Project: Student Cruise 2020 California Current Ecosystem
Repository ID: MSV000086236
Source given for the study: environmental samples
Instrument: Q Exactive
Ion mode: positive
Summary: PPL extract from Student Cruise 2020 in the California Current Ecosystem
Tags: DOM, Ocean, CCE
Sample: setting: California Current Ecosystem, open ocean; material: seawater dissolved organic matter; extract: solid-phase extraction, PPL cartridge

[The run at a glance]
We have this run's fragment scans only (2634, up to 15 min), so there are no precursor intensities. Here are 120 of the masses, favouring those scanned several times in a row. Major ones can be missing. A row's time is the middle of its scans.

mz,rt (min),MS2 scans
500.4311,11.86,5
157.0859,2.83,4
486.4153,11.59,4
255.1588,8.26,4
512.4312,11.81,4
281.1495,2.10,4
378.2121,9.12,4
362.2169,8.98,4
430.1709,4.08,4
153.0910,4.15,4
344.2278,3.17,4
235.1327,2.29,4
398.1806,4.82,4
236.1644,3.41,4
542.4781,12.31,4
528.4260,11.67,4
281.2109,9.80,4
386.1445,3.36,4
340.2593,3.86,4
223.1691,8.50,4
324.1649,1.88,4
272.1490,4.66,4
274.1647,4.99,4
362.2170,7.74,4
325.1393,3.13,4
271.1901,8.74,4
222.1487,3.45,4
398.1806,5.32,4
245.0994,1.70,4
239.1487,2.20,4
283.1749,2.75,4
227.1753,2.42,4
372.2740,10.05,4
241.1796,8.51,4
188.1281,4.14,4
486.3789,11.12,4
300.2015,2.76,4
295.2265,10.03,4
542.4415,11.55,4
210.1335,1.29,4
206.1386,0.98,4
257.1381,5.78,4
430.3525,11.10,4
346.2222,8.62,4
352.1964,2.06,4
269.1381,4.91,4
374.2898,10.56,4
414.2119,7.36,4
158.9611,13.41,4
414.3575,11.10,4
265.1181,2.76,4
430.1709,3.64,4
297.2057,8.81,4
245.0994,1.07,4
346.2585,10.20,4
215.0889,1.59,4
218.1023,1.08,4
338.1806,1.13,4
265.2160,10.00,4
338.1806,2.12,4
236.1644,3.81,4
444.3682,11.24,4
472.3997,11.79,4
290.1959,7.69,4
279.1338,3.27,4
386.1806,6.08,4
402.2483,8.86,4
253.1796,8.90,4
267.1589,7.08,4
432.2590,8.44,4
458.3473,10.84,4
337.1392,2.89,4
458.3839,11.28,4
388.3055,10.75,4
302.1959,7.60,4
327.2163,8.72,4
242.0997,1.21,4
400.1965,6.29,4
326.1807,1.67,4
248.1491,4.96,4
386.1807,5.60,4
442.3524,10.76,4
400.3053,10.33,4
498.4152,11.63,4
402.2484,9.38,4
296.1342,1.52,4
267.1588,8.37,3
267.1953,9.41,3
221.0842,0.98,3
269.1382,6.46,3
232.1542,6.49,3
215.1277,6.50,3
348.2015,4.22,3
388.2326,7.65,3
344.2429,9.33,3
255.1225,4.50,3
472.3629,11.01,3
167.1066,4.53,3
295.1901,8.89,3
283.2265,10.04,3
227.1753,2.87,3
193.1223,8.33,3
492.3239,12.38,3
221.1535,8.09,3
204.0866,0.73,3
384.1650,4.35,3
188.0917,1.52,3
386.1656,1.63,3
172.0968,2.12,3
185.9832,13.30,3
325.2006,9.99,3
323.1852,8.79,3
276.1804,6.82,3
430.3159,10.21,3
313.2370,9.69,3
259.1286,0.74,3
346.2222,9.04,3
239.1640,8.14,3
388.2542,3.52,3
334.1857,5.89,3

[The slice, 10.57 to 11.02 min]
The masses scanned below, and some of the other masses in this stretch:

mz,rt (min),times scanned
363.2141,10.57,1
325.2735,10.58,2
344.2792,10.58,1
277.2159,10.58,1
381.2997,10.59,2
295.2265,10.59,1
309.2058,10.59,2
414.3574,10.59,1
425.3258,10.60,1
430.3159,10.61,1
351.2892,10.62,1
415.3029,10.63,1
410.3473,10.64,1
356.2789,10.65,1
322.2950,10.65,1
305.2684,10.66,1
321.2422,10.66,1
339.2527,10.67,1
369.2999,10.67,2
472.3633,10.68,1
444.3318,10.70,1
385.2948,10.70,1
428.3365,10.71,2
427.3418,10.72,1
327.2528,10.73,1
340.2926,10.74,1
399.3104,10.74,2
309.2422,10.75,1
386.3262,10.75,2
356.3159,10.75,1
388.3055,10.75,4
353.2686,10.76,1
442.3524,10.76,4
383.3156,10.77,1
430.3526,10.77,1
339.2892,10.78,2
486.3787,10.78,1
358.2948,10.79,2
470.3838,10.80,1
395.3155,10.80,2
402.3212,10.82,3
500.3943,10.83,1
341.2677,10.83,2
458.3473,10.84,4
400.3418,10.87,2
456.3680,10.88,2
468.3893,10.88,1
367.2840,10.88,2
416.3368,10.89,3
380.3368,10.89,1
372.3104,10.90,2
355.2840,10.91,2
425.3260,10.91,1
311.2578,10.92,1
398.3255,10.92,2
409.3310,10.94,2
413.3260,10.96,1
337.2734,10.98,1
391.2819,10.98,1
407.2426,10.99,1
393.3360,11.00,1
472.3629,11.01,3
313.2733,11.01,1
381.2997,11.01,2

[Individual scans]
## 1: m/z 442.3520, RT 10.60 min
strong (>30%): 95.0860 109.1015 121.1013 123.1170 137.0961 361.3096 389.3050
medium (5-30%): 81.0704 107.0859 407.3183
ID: Composition C25H48NO5+; not identified further.
Assigned peaks:
  m/z 81.0704 C6H9+
  m/z 95.0860 C7H11+
  m/z 107.0859 C8H11+
  m/z 109.1015 C8H13+
  m/z 123.1170 C9H15+
  m/z 361.3096 C24H41O2+
  m/z 389.3050 C25H41O3+ loss of 2 H2O + NH3

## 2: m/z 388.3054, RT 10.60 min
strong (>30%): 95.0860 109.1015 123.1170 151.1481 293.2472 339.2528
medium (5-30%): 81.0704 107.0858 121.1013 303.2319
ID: Likely formula C21H38O5 ([M+NH4]+, ion C21H42NO5+).
Assigned peaks:
  m/z 81.0704 C6H9+
  m/z 95.0860 C7H11+
  m/z 107.0858 C8H11+
  m/z 109.1015 C8H13+
  m/z 123.1170 C9H15+
  m/z 151.1481 C11H19+
  m/z 293.2472 C19H33O2+
  m/z 303.2319 C20H31O2+
  m/z 339.2528 C20H35O4+

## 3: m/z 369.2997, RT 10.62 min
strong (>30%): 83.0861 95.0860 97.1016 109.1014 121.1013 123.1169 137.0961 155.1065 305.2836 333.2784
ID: Level 3: related to FA 18:2, with +C4H8O2 (+88.0524 Da). Formula C22H40O4, [M+H]+. The link is tentative.
Assigned peaks:
  m/z 83.0861 C6H11+
  m/z 95.0860 C7H11+
  m/z 97.1016 C7H13+
  m/z 109.1014 C8H13+
  m/z 123.1169 C9H15+
  m/z 155.1065 C9H15O2+
  m/z 333.2784 C22H37O2+ loss of 2 H2O

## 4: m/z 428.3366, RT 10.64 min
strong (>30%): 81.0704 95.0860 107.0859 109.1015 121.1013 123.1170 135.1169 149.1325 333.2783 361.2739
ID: Composition C24H46NO5+; not identified further.
Assigned peaks:
  m/z 81.0704 C6H9+
  m/z 95.0860 C7H11+
  m/z 107.0859 C8H11+
  m/z 109.1015 C8H13+
  m/z 123.1170 C9H15+
  m/z 135.1169 C10H15+
  m/z 149.1325 C11H17+
  m/z 333.2783 C22H37O2+
  m/z 361.2739 C23H37O3+

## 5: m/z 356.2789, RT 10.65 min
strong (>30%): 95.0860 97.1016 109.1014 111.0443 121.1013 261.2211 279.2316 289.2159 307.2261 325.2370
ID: Likely formula C20H34O4 ([M+NH4]+, ion C20H38NO4+).
Assigned peaks:
  m/z 95.0860 C7H11+
  m/z 97.1016 C7H13+
  m/z 109.1014 C8H13+
  m/z 111.0443 C6H7O2+
  m/z 261.2211 C18H29O+
  m/z 279.2316 C18H31O2+ loss of C2H7NO2
  m/z 289.2159 C19H29O2+
  m/z 307.2261 C19H31O3+
  m/z 325.2370 C19H33O4+ loss of CH5N

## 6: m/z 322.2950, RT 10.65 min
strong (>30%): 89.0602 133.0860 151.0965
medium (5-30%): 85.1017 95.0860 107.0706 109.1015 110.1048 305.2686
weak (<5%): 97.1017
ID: Tentatively 2-[2-(2-undecoxyethoxy)ethoxy]ethanol, CCCCCCCCCCCOCCOCCOCCO or a related isomer (C17H36O4, [M+NH4]+). Likely class: Organooxygen compounds.
Assigned peaks:
  m/z 85.1017 C6H13+
  m/z 95.0860 C7H11+
  m/z 107.0706 C4H11O3+
  m/z 109.1015 C8H13+
  m/z 151.0965 C6H15O4+
  m/z 305.2686 C17H37O4+ loss of NH3

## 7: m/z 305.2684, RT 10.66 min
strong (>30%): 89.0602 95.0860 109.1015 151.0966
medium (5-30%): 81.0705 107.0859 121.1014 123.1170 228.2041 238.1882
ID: Comes out with scan 6, and together they fit one molecule, C17H36O4, as [M+NH4]+ there and [M+H]+ here. The ion is then C17H37O4+.
Assigned peaks:
  m/z 81.0705 C6H9+
  m/z 95.0860 C7H11+
  m/z 107.0859 C8H11+
  m/z 109.1015 C8H13+
  m/z 123.1170 C9H15+
  m/z 151.0966 C6H15O4+

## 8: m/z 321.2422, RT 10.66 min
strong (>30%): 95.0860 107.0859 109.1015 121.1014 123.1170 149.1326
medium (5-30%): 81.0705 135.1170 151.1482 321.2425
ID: Comes out with scan 5, and the two masses fit one molecule, C20H34O4, as [M+NH4]+ there and [M+H-H2O]+ here. So this ion is probably C20H33O3+.
Assigned peaks:
  m/z 81.0705 C6H9+
  m/z 95.0860 C7H11+
  m/z 107.0859 C8H11+
  m/z 109.1015 C8H13+
  m/z 123.1170 C9H15+
  m/z 135.1170 C10H15+
  m/z 149.1326 C11H17+
  m/z 151.1482 C11H19+
  m/z 321.2425 C20H33O3+ (precursor)

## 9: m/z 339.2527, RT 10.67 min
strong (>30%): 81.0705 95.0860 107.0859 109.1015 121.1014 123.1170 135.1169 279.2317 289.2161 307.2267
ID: Appears at about the same time as scan 5, and together they fit one molecule, C20H34O4, as [M+NH4]+ there and [M+H]+ here. The ion is then C20H35O4+.
Assigned peaks:
  m/z 81.0705 C6H9+
  m/z 95.0860 C7H11+
  m/z 107.0859 C8H11+
  m/z 109.1015 C8H13+
  m/z 123.1170 C9H15+
  m/z 135.1169 C10H15+
  m/z 279.2317 C18H31O2+ loss of C2H4O2
  m/z 289.2161 C19H29O2+
  m/z 307.2267 C19H31O3+ loss of CH4O

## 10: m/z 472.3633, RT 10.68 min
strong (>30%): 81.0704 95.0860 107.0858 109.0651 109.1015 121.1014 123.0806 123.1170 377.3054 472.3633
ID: Likely formula C26H46O6 ([M+NH4]+, ion C26H50NO6+).
Assigned peaks:
  m/z 81.0704 C6H9+
  m/z 95.0860 C7H11+
  m/z 107.0858 C8H11+
  m/z 109.0651 C7H9O+
  m/z 109.1015 C8H13+
  m/z 123.1170 C9H15+
  m/z 377.3054 C24H41O3+
  m/z 472.3633 C26H50NO6+ (precursor)

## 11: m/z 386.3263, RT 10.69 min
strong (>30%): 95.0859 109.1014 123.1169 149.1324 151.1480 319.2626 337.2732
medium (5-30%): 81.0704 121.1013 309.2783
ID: Elutes with scan 3, and the two masses fit one molecule, C22H40O4, as [M+H]+ there and [M+NH4]+ here. So this ion is probably C22H44NO4+.
Assigned peaks:
  m/z 81.0704 C6H9+
  m/z 95.0859 C7H11+
  m/z 109.1014 C8H13+
  m/z 123.1169 C9H15+
  m/z 149.1324 C11H17+
  m/z 151.1480 C11H19+
  m/z 309.2783 C20H37O2+ loss of C2H7NO2
  m/z 319.2626 C21H35O2+
  m/z 337.2732 C21H37O3+

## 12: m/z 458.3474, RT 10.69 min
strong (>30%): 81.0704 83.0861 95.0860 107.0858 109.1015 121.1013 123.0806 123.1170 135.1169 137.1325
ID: Likely formula C25H44O6 ([M+NH4]+, ion C25H48NO6+).
Assigned peaks:
  m/z 81.0704 C6H9+
  m/z 83.0861 C6H11+
  m/z 95.0860 C7H11+
  m/z 107.0858 C8H11+
  m/z 109.1015 C8H13+
  m/z 123.1170 C9H15+
  m/z 135.1169 C10H15+
  m/z 137.1325 C10H17+

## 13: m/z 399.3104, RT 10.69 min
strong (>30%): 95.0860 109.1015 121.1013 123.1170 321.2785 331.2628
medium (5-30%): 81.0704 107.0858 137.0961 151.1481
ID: Likely formula C23H42O5 ([M+H]+, ion C23H43O5+).
Assigned peaks:
  m/z 81.0704 C6H9+
  m/z 95.0860 C7H11+
  m/z 107.0858 C8H11+
  m/z 109.1015 C8H13+
  m/z 123.1170 C9H15+
  m/z 151.1481 C11H19+
  m/z 321.2785 C21H37O2+ loss of C2H6O3
  m/z 331.2628 C22H35O2+

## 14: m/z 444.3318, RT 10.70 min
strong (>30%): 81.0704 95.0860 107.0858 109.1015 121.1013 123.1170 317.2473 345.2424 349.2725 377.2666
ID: Ion formula probably C24H46NO6+. The call may need more than this one scan.
Assigned peaks:
  m/z 81.0704 C6H9+
  m/z 95.0860 C7H11+
  m/z 107.0858 C8H11+
  m/z 109.1015 C8H13+
  m/z 123.1170 C9H15+
  m/z 317.2473 C21H33O2+
  m/z 345.2424 C22H33O3+

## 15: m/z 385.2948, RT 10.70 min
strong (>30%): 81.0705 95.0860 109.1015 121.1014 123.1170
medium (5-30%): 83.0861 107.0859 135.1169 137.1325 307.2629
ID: Likely formula C22H40O5 ([M+H]+, ion C22H41O5+). This scan alone may not settle the call.
Assigned peaks:
  m/z 81.0705 C6H9+
  m/z 83.0861 C6H11+
  m/z 95.0860 C7H11+
  m/z 107.0859 C8H11+
  m/z 109.1015 C8H13+
  m/z 123.1170 C9H15+
  m/z 135.1169 C10H15+
  m/z 137.1325 C10H17+
  m/z 307.2629 C20H35O2+ loss of C2H6O3

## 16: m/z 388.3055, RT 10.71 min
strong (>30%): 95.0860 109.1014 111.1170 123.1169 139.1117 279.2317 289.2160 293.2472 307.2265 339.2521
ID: Likely formula C21H38O5 ([M+NH4]+, ion C21H42NO5+).
Assigned peaks:
  m/z 95.0860 C7H11+
  m/z 109.1014 C8H13+
  m/z 111.1170 C8H15+
  m/z 123.1169 C9H15+
  m/z 139.1117 C9H15O+
  m/z 279.2317 C18H31O2+
  m/z 289.2160 C19H29O2+
  m/z 293.2472 C19H33O2+
  m/z 307.2265 C19H31O3+

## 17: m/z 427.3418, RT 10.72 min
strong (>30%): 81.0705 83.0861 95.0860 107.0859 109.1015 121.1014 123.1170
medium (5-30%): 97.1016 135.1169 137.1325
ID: Likely formula C25H46O5 ([M+H]+, ion C25H47O5+).
Assigned peaks:
  m/z 81.0705 C6H9+
  m/z 83.0861 C6H11+
  m/z 95.0860 C7H11+
  m/z 97.1016 C7H13+
  m/z 107.0859 C8H11+
  m/z 109.1015 C8H13+
  m/z 123.1170 C9H15+
  m/z 135.1169 C10H15+
  m/z 137.1325 C10H17+

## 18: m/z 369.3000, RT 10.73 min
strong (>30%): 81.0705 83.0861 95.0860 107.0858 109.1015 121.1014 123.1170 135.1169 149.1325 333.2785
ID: Likely formula C22H40O4 ([M+H]+, ion C22H41O4+).
Assigned peaks:
  m/z 81.0705 C6H9+
  m/z 83.0861 C6H11+
  m/z 95.0860 C7H11+
  m/z 107.0858 C8H11+
  m/z 109.1015 C8H13+
  m/z 123.1170 C9H15+
  m/z 135.1169 C10H15+
  m/z 149.1325 C11H17+
  m/z 333.2785 C22H37O2+ loss of 2 H2O

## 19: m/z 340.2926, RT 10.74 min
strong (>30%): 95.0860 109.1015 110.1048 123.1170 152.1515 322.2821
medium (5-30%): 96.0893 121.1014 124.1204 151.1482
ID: Composition C21H39O3+; not identified further. What was isolated is the M+1 isotope of that ion.

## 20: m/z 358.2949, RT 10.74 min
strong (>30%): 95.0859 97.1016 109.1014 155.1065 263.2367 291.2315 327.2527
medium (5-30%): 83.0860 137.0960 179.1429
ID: A weak lead: FA 19:2;O2 methyl ester, C20H36O4, [M+NH4]+.
Assigned peaks:
  m/z 83.0860 C6H11+
  m/z 95.0859 C7H11+
  m/z 97.1016 C7H13+
  m/z 109.1014 C8H13+
  m/z 155.1065 C9H15O2+
  m/z 179.1429 C12H19O+
  m/z 263.2367 C18H31O+
  m/z 291.2315 C19H31O2+
  m/z 327.2527 C19H35O4+ loss of CH5N

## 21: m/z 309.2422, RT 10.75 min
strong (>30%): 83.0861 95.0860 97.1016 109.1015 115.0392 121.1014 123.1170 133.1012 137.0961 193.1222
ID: Composition C19H33O3+; not identified further.
Assigned peaks:
  m/z 83.0861 C6H11+
  m/z 95.0860 C7H11+
  m/z 97.1016 C7H13+
  m/z 109.1015 C8H13+
  m/z 115.0392 C5H7O3+
  m/z 123.1170 C9H15+
  m/z 193.1222 C12H17O2+

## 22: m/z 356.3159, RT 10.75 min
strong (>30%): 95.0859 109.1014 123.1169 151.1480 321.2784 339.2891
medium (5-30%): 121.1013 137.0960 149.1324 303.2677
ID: Likely formula C21H38O3 ([M+NH4]+, ion C21H42NO3+).
Assigned peaks:
  m/z 95.0859 C7H11+
  m/z 109.1014 C8H13+
  m/z 123.1169 C9H15+
  m/z 149.1324 C11H17+
  m/z 151.1480 C11H19+
  m/z 303.2677 C21H35O+ loss of 2 H2O + NH3
  m/z 321.2784 C21H37O2+ loss of H2O + NH3
  m/z 339.2891 C21H39O3+ loss of NH3

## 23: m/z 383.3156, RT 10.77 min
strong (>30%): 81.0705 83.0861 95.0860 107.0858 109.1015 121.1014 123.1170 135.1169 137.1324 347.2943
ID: Composition C23H43O4+; not identified further.
Assigned peaks:
  m/z 81.0705 C6H9+
  m/z 83.0861 C6H11+
  m/z 95.0860 C7H11+
  m/z 107.0858 C8H11+
  m/z 109.1015 C8H13+
  m/z 123.1170 C9H15+
  m/z 135.1169 C10H15+
  m/z 137.1324 C10H17+
  m/z 347.2943 C23H39O2+ loss of 2 H2O

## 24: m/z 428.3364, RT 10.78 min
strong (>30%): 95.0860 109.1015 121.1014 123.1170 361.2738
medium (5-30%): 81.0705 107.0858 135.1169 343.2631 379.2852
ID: Composition C24H46NO5+; not identified further.
Assigned peaks:
  m/z 81.0705 C6H9+
  m/z 95.0860 C7H11+
  m/z 107.0858 C8H11+
  m/z 109.1015 C8H13+
  m/z 123.1170 C9H15+
  m/z 135.1169 C10H15+
  m/z 343.2631 C23H35O2+
  m/z 361.2738 C23H37O3+
  m/z 379.2852 C23H39O4+

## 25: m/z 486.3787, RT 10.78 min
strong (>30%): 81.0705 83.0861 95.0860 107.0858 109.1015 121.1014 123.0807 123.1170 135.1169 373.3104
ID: Likely formula C27H48O6 ([M+NH4]+, ion C27H52NO6+).
Assigned peaks:
  m/z 81.0705 C6H9+
  m/z 83.0861 C6H11+
  m/z 95.0860 C7H11+
  m/z 107.0858 C8H11+
  m/z 109.1015 C8H13+
  m/z 123.1170 C9H15+
  m/z 135.1169 C10H15+
  m/z 373.3104 C25H41O2+

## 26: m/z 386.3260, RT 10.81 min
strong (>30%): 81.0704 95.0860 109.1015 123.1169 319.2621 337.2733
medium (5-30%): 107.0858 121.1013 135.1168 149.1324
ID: Appears at about the same time as scan 3, and the two masses fit one molecule, C22H40O4, as [M+H]+ there and [M+NH4]+ here. So this ion is probably C22H44NO4+.
Assigned peaks:
  m/z 81.0704 C6H9+
  m/z 95.0860 C7H11+
  m/z 107.0858 C8H11+
  m/z 109.1015 C8H13+
  m/z 123.1169 C9H15+
  m/z 135.1168 C10H15+
  m/z 149.1324 C11H17+
  m/z 337.2733 C21H37O3+

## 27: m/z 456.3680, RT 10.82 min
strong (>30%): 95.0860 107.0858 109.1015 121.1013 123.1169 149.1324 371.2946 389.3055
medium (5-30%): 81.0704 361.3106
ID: Composition C26H50NO5+; not identified further.
Assigned peaks:
  m/z 81.0704 C6H9+
  m/z 95.0860 C7H11+
  m/z 107.0858 C8H11+
  m/z 109.1015 C8H13+
  m/z 123.1169 C9H15+
  m/z 149.1324 C11H17+
  m/z 361.3106 C24H41O2+
  m/z 371.2946 C25H39O2+
  m/z 389.3055 C25H41O3+

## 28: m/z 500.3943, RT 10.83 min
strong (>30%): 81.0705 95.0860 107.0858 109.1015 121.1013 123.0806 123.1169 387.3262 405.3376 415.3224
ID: Likely formula C28H50O6 ([M+NH4]+, ion C28H54NO6+).
Assigned peaks:
  m/z 81.0705 C6H9+
  m/z 95.0860 C7H11+
  m/z 107.0858 C8H11+
  m/z 109.1015 C8H13+
  m/z 123.1169 C9H15+
  m/z 387.3262 C26H43O2+
  m/z 405.3376 C26H45O3+

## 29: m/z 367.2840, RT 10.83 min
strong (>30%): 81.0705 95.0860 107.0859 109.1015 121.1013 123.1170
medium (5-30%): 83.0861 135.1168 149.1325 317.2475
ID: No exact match. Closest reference: FA 20:2 ([M+H]+ 309.2788), shifted by +58.0055 (+C2H2O2). Likely C22H38O4, observed as [M+H]+. The formula is firmer than the structure.
Assigned peaks:
  m/z 81.0705 C6H9+
  m/z 83.0861 C6H11+
  m/z 95.0860 C7H11+
  m/z 107.0859 C8H11+
  m/z 109.1015 C8H13+
  m/z 123.1170 C9H15+
  m/z 135.1168 C10H15+
  m/z 149.1325 C11H17+

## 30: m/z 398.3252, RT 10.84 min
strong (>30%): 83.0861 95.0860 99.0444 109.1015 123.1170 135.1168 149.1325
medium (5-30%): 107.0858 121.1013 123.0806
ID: Likely formula C23H40O4 ([M+NH4]+, ion C23H44NO4+).
Assigned peaks:
  m/z 83.0861 C6H11+
  m/z 95.0860 C7H11+
  m/z 99.0444 C5H7O2+
  m/z 107.0858 C8H11+
  m/z 109.1015 C8H13+
  m/z 123.1170 C9H15+
  m/z 135.1168 C10H15+
  m/z 149.1325 C11H17+

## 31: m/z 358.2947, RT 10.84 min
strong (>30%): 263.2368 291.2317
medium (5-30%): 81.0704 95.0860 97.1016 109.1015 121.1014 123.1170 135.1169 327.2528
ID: Composition C20H40NO4+; not identified further.
Assigned peaks:
  m/z 81.0704 C6H9+
  m/z 95.0860 C7H11+
  m/z 97.1016 C7H13+
  m/z 109.1015 C8H13+
  m/z 123.1170 C9H15+
  m/z 135.1169 C10H15+
  m/z 263.2368 C18H31O+
  m/z 291.2317 C19H31O2+
  m/z 327.2528 C19H35O4+ loss of CH5N

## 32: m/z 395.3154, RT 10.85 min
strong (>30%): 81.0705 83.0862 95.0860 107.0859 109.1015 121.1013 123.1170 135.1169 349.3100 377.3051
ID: Composition C24H43O4+; not identified further.
Assigned peaks:
  m/z 81.0705 C6H9+
  m/z 83.0862 C6H11+
  m/z 95.0860 C7H11+
  m/z 107.0859 C8H11+
  m/z 109.1015 C8H13+
  m/z 123.1170 C9H15+
  m/z 135.1169 C10H15+
  m/z 349.3100 C23H41O2+ loss of CH2O2
  m/z 377.3051 C24H41O3+ loss of H2O

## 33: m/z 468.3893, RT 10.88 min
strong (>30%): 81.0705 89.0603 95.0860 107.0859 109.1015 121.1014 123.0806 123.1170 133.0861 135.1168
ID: Likely formula C24H50O7 ([M+NH4]+, ion C24H54NO7+). Likely class: Organooxygen compounds. This scan alone may not settle the call.
Assigned peaks:
  m/z 81.0705 C6H9+
  m/z 95.0860 C7H11+
  m/z 107.0859 C8H11+
  m/z 109.1015 C8H13+
  m/z 123.1170 C9H15+
  m/z 135.1168 C10H15+
Structure candidates for C24H50O7 [M+NH4]+, most likely first:
  Hexaethylene glycol monododecyl ether, CCCCCCCCCCCCOCCOCCOCCOCCOCCOCCO 0.30
  CCCCCCCCCCC(C)OCCOCCOCCOCCOCCOCCO (in silico) 0.04
  other 0.66

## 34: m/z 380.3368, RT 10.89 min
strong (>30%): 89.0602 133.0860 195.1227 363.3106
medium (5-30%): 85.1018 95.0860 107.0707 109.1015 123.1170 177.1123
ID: Likely 3,6,9,12-Tetraoxatetracosan-1-ol, CCCCCCCCCCCCOCCOCCOCCOCCO or a close isomer (C20H42O5, [M+NH4]+). Likely class: Organooxygen compounds.
Assigned peaks:
  m/z 85.1018 C6H13+
  m/z 95.0860 C7H11+
  m/z 107.0707 C4H11O3+
  m/z 109.1015 C8H13+
  m/z 123.1170 C9H15+
  m/z 195.1227 C8H19O5+
  m/z 363.3106 C20H43O5+ loss of NH3

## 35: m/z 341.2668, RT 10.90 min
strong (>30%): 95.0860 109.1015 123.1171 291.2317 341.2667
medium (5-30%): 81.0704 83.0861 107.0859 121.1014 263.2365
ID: Appears at about the same time as scan 20, and the two masses fit one molecule, C20H36O4, as [M+NH4]+ there and [M+H]+ here. From this scan alone: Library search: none. Formula: undetermined. Small ions: 123.1171 C9H15+, 109.1015 C8H13+, 107.0859 C8H11+, 95.0860 C7H11+.

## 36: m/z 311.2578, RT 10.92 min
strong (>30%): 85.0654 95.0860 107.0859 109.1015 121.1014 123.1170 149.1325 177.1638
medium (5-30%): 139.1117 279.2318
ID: Level 3: related to FA 18:2;O, with +CH2 (+14.0157 Da). So [M+H]+ of C19H34O3. Likely change: one more CH2 (methylated form or homolog). The scaffold is a hypothesis.
Assigned peaks:
  m/z 85.0654 C5H9O+
  m/z 95.0860 C7H11+
  m/z 107.0859 C8H11+
  m/z 109.1015 C8H13+
  m/z 123.1170 C9H15+
  m/z 139.1117 C9H15O+
  m/z 149.1325 C11H17+
  m/z 177.1638 C13H21+
  m/z 279.2318 C18H31O2+ loss of CH4O

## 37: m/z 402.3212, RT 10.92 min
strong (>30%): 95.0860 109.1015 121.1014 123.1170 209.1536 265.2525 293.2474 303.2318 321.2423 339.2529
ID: Likely formula C22H40O5 ([M+NH4]+, ion C22H44NO5+).
Assigned peaks:
  m/z 95.0860 C7H11+
  m/z 109.1015 C8H13+
  m/z 123.1170 C9H15+
  m/z 209.1536 C13H21O2+
  m/z 265.2525 C18H33O+
  m/z 293.2474 C19H33O2+
  m/z 303.2318 C20H31O2+
  m/z 321.2423 C20H33O3+
  m/z 339.2529 C20H35O4+

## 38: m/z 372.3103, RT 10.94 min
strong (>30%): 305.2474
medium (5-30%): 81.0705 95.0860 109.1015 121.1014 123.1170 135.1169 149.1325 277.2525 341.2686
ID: Composition C21H42NO4+; not identified further.
Assigned peaks:
  m/z 81.0705 C6H9+
  m/z 95.0860 C7H11+
  m/z 109.1015 C8H13+
  m/z 123.1170 C9H15+
  m/z 135.1169 C10H15+
  m/z 149.1325 C11H17+
  m/z 277.2525 C19H33O+
  m/z 305.2474 C20H33O2+
  m/z 341.2686 C20H37O4+ loss of CH5N

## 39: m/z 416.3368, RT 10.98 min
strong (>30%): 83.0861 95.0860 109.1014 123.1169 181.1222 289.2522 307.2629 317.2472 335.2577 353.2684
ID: Likely formula C23H42O5 ([M+NH4]+, ion C23H46NO5+).
Assigned peaks:
  m/z 83.0861 C6H11+
  m/z 95.0860 C7H11+
  m/z 109.1014 C8H13+
  m/z 123.1169 C9H15+
  m/z 181.1222 C11H17O2+
  m/z 289.2522 C20H33O+
  m/z 307.2629 C20H35O2+
  m/z 317.2472 C21H33O2+
  m/z 335.2577 C21H35O3+
  m/z 353.2684 C21H37O4+

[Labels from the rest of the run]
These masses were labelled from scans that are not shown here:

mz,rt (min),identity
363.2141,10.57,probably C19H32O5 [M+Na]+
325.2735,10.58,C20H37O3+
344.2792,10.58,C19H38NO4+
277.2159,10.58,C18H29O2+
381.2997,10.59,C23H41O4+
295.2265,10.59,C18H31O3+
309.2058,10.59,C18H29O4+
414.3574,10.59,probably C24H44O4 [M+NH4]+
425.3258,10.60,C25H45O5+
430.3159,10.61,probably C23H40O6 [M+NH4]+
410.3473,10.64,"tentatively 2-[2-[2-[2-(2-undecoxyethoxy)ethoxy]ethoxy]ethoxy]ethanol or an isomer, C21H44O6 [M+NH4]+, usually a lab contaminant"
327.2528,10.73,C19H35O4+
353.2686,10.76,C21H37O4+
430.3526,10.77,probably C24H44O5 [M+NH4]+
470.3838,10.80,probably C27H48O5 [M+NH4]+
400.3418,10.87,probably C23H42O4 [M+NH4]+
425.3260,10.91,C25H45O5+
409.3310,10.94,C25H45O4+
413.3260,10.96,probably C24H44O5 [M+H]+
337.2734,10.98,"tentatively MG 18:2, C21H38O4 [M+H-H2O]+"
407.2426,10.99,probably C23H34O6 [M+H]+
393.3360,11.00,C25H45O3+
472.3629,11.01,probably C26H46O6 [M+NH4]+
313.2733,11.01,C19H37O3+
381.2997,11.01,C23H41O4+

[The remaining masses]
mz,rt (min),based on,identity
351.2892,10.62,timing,probably [M+H-H2O]+ of the molecule that gives 369.2999 (C22H40O4)
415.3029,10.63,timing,"probably [M+Na]+ of the molecule that gives 410.3473 (C21H44O6), usually a lab contaminant"
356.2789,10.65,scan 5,probably C20H34O4 [M+NH4]+
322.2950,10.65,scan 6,"tentatively 2-[2-(2-undecoxyethoxy)ethoxy]ethanol or an isomer, C17H36O4 [M+NH4]+, usually a lab contaminant"
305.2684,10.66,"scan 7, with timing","probably [M+H]+ of the molecule that gives 322.2950 (tentatively 2-[2-(2-undecoxyethoxy)ethoxy]ethanol or an isomer), usually a lab contaminant"
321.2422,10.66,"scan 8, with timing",probably [M+H-H2O]+ of the molecule that gives 356.2789 (C20H34O4)
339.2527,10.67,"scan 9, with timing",probably [M+H]+ of the molecule that gives 356.2789 (C20H34O4)
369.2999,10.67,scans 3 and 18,probably C22H40O4 [M+H]+
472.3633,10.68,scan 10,probably C26H46O6 [M+NH4]+
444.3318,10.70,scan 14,tentatively C24H46NO6+
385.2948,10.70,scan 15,probably C22H40O5 [M+H]+
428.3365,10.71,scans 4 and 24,C24H46NO5+
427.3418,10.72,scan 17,probably C25H46O5 [M+H]+
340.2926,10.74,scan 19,perhaps an isotope peak of C21H39O3+
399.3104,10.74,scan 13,probably C23H42O5 [M+H]+
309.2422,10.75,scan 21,C19H33O3+
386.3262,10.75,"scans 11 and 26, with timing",probably [M+NH4]+ of the molecule that gives 369.2999 (C22H40O4)
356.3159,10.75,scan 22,probably C21H38O3 [M+NH4]+
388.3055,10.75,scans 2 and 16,probably C21H38O5 [M+NH4]+
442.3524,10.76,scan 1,C25H48NO5+
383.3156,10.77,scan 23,C23H43O4+
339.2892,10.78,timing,probably [M+H]+ of the molecule that gives 356.3159 (C21H38O3)
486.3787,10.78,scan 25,probably C27H48O6 [M+NH4]+
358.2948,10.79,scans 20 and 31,"tentatively FA 19:2;O2 methyl ester, C20H36O4 [M+NH4]+"
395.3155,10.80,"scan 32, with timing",probably [M+H-H2O]+ of the molecule that gives 430.3526 (C24H44O5)
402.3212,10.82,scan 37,probably C22H40O5 [M+NH4]+
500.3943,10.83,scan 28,probably C28H50O6 [M+NH4]+
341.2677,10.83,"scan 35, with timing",probably [M+H]+ of the molecule that gives 358.2948 (tentatively FA 19:2;O2 methyl ester)
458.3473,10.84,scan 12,probably C25H44O6 [M+NH4]+
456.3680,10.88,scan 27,C26H50NO5+
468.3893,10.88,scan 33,probably C24H50O7 [M+NH4]+
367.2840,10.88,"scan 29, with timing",probably [M+H-H2O]+ of the molecule that gives 402.3212 (C22H40O5)
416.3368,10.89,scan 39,probably C23H42O5 [M+NH4]+
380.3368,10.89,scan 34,"likely 3,6,9,12-Tetraoxatetracosan-1-ol or an isomer, C20H42O5 [M+NH4]+, usually a lab contaminant"
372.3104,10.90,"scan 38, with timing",probably [M+NH4]+ of the molecule that gives 337.2734 (tentatively MG 18:2)
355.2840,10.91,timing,probably [M+H]+ of the molecule that gives 337.2734 (tentatively MG 18:2)
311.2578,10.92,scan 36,probably C19H34O3 [M+H]+
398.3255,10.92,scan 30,probably C23H40O4 [M+NH4]+
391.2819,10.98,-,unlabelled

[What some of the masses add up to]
- At 10.64 min, 2 masses probably come from one molecule, tentatively 2-[2-[2-[2-(2-undecoxyethoxy)ethoxy]ethoxy]ethoxy]ethanol or an isomer (C21H44O6), usually a lab contaminant: 410.3473 [M+NH4]+ and 415.3029 [M+Na]+.
- At 10.65 min, 3 masses probably come from one molecule, C20H34O4: 356.2789 [M+NH4]+, 339.2527 [M+H]+ and 321.2422 [M+H-H2O]+.
- At 10.65 min, 2 masses probably come from one molecule, tentatively 2-[2-(2-undecoxyethoxy)ethoxy]ethanol or an isomer (C17H36O4), usually a lab contaminant: 322.2950 [M+NH4]+ and 305.2684 [M+H]+.
- At 10.67 min, 3 masses probably come from one molecule, C22H40O4: 369.2999 [M+H]+, 386.3262 [M+NH4]+ and 351.2892 [M+H-H2O]+.
- At 10.75 min, 2 masses probably come from one molecule, C21H38O3: 356.3159 [M+NH4]+ and 339.2892 [M+H]+.
- At 10.77 min, 2 masses probably come from one molecule, C24H44O5: 430.3526 [M+NH4]+ and 395.3155 [M+H-H2O]+.
- At 10.79 min, 2 masses probably come from one molecule, tentatively FA 19:2;O2 methyl ester (C20H36O4): 358.2948 [M+NH4]+ and 341.2677 [M+H]+.
- At 10.82 min, 2 masses probably come from one molecule, C22H40O5: 402.3212 [M+NH4]+ and 367.2840 [M+H-H2O]+.
- At 10.98 min, 3 masses probably come from one molecule, tentatively MG 18:2 (C21H38O4): 337.2734 [M+H-H2O]+, 355.2840 [M+H]+ and 372.3104 [M+NH4]+.